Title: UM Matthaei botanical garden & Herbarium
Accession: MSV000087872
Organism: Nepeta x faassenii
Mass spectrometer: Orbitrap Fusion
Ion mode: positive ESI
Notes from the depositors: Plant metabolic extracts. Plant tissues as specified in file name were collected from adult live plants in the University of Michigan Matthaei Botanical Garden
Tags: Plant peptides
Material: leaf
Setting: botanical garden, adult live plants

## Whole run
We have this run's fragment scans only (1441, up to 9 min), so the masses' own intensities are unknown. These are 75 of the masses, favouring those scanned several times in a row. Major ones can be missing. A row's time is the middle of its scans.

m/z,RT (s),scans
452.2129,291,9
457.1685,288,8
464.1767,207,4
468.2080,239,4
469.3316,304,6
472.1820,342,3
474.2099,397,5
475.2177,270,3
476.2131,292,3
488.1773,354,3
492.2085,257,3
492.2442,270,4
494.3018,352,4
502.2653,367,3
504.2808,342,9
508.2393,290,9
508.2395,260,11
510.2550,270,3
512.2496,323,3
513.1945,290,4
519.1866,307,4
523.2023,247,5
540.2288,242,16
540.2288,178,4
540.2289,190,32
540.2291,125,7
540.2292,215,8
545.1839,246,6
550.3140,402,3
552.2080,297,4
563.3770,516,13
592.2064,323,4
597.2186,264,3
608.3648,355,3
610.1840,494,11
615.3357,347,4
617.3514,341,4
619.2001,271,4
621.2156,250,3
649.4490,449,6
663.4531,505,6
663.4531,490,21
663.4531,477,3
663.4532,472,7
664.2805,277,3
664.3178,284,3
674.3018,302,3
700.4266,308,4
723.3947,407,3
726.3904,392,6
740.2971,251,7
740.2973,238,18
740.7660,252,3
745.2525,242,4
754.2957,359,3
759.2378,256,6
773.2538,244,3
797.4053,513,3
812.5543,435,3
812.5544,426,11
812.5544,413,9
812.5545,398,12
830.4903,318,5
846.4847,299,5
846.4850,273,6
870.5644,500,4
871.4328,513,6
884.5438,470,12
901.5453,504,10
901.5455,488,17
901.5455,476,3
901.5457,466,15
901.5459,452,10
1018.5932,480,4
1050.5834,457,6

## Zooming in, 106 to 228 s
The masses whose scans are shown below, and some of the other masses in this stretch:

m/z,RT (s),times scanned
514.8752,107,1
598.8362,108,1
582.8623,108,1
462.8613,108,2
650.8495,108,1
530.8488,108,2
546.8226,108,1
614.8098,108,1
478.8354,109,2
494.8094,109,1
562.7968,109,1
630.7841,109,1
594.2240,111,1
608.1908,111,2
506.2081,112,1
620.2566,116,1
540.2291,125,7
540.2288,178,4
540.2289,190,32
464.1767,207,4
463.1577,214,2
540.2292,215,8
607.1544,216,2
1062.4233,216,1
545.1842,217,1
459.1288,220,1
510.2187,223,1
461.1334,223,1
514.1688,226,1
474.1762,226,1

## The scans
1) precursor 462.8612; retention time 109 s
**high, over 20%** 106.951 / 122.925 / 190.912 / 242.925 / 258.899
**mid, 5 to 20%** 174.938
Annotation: Reads as inorganic or metal-containing ion.

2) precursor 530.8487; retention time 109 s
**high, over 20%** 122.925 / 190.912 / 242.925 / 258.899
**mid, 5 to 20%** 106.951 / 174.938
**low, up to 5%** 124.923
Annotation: Reads as inorganic or metal-containing ion.

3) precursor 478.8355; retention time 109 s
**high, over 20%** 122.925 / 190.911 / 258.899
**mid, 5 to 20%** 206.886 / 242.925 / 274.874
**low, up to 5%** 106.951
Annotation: Reads as inorganic or metal-containing ion.

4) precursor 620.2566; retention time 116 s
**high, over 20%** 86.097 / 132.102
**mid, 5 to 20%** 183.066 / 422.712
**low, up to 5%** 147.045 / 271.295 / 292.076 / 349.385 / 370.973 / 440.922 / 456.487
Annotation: Best ion formula, uncertain: C27H42NO15+. This scan alone may not settle the call.
Annotated peaks:
  183.066 C9H11O4+

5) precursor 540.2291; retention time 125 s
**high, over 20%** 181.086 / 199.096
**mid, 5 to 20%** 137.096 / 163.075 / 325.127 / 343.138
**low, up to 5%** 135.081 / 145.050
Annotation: Ion C22H38NO14+, likely [M+NH4]+ of C22H34O14; structure open. Class: Prenol lipids.
Annotated peaks:
  137.096 C9H13O+
  163.075 C10H11O2+
  181.086 C10H13O3+
  199.096 C10H15O4+
  343.138 C16H23O8+
Chance of each structure for C22H34O14 [M+NH4]+:
  CC1CCC2C(C(=O)OC3OC(CO)C(O)C(O)C3O)=COC(OC3OC(CO)C(O)C(O)C3O)C12 0.17
  CC1CCC2C(C(=O)O)=COC(OC3OC(COC4OC(CO)C(O)C(O)C4O)C(O)C(O)C3O)C12 0.11
  none of these 0.72

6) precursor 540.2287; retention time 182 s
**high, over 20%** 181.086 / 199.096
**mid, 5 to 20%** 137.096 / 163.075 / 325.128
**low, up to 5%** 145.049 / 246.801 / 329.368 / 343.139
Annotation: Ion C22H38NO14+, likely [M+NH4]+ of C22H34O14; structure open. Class: Prenol lipids.
Annotated peaks:
  137.096 C9H13O+
  163.075 C10H11O2+
  181.086 C10H13O3+
  199.096 C10H15O4+
  343.139 C16H23O8+
Chance of each structure for C22H34O14 [M+NH4]+:
  CC1CCC2C(C(=O)OC3OC(CO)C(O)C(O)C3O)=COC(OC3OC(CO)C(O)C(O)C3O)C12 0.17
  CC1CCC2C(C(=O)O)=COC(OC3OC(COC4OC(CO)C(O)C(O)C4O)C(O)C(O)C3O)C12 0.11
  none of these 0.72

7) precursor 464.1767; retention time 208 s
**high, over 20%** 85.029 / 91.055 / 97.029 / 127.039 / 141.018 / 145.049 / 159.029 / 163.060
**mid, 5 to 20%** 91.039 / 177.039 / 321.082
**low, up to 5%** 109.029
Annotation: Ion C19H30NO12+, likely [M+NH4]+ of C19H26O12; structure open. Class: Organooxygen compounds.
Annotated peaks:
  85.029 C4H5O2+
  91.039 C3H7O3+
  91.055 C7H7+
  97.029 C5H5O2+
  127.039 C6H7O3+
  141.018 C6H5O4+
  145.049 C6H9O4+
  159.029 C6H7O5+
  163.060 C6H11O5+
  177.039 C6H9O6+
  321.082 C12H17O10+

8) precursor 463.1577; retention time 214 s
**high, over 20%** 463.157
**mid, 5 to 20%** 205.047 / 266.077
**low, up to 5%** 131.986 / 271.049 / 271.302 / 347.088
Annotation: Best ion formula, uncertain: C21H28NaO10+.
Annotated peaks:
  205.047 C9H10NaO4+
  266.077 C11H15NaO6+•
  463.157 precursor

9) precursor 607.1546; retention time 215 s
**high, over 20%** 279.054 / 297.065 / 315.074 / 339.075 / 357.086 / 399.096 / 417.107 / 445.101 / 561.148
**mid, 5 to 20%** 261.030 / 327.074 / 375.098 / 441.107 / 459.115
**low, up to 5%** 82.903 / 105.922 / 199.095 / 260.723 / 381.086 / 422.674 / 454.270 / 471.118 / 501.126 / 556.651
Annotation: Best ion formula, uncertain: C26H30NaO15+. The selected precursor is its M+2 isotope peak.

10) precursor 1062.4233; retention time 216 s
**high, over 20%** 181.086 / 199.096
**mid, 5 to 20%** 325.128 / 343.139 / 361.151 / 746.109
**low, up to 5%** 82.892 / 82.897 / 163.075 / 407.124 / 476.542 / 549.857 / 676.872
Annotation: Ion C44H72NO28+, likely [2M+NH4]+ of C22H34O14; structure open. Class: Prenol lipids. This ion alone may not settle the call.
Annotated peaks:
  163.075 C10H11O2+
  181.086 C10H13O3+
  199.096 C10H15O4+
  325.128 C16H21O7+
  343.139 C16H23O8+
  361.151 C16H25O9+
  746.109 C21H32NO28+

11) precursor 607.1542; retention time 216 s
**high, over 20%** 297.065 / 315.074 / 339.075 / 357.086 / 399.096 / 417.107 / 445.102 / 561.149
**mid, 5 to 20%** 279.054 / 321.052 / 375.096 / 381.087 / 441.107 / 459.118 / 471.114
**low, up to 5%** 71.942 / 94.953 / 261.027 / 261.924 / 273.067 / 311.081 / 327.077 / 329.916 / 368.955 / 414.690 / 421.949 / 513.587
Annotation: Best ion formula, uncertain: C26H30NaO15+. The selected precursor is its M+2 isotope peak.

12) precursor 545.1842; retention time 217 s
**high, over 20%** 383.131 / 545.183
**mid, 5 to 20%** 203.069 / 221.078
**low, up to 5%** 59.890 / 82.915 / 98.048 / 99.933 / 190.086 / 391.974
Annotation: The ion is C22H34NaO14+.
Annotated peaks:
  203.069 C10H12NaO3+
  221.078 C10H14NaO4+
  383.131 C16H24NaO9+
  545.183 precursor

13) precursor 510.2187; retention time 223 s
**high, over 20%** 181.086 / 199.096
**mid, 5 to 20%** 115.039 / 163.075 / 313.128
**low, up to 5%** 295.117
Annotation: Ion C21H36NO13+, likely [M+NH4]+ of C21H32O13; structure open.
Annotated peaks:
  115.039 C5H7O3+
  163.075 C10H11O2+
  181.086 C10H13O3+
  199.096 C10H15O4+
  313.128 C15H21O7+

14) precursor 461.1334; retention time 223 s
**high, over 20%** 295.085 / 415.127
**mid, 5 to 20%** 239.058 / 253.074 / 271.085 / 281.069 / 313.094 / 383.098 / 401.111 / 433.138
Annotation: Precursor loses CH2O2 to 415.127. Ranked ion formulas (unconfirmed): C18H26N2O10P+, score 0.22. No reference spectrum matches.

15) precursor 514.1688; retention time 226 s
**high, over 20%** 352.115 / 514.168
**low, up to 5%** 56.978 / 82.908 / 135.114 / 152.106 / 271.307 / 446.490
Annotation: Best ion formula, uncertain: C21H33KNO11+. This ion alone may not settle the call.
Annotated peaks:
  352.115 C15H23KNO6+
  514.168 precursor

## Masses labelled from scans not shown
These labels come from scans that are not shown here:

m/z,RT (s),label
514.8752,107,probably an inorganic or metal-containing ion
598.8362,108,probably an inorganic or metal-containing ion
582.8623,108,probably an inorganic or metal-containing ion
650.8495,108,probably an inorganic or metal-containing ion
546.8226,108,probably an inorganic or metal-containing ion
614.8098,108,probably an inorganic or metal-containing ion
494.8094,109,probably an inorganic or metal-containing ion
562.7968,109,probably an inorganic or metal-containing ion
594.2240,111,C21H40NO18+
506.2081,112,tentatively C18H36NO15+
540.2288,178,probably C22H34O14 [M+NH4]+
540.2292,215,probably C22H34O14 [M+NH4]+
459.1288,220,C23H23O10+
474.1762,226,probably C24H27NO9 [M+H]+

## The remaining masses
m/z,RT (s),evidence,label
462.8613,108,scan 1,probably an inorganic or metal-containing ion
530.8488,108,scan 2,probably an inorganic or metal-containing ion
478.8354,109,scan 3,probably an inorganic or metal-containing ion
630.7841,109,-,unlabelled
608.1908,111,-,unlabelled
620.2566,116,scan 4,tentatively C27H42NO15+
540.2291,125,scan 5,probably C22H34O14 [M+NH4]+
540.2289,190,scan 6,probably C22H34O14 [M+NH4]+
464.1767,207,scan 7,probably C19H26O12 [M+NH4]+
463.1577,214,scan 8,tentatively C21H28NaO10+
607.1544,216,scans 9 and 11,perhaps an isotope peak of C26H30NaO15+
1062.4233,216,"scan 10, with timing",probably [2M+NH4]+ of the molecule that gives 540.2292 (C22H34O14)
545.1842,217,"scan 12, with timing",probably [M+Na]+ of the molecule that gives 540.2292 (C22H34O14)
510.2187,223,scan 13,probably C21H32O13 [M+NH4]+
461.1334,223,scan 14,unlabelled
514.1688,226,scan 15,tentatively C21H33KNO11+

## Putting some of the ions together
- At 215 s, 3 masses probably come from one molecule, C22H34O14: 540.2292 [M+NH4]+, 545.1842 [M+Na]+ and 1062.4233 [2M+NH4]+.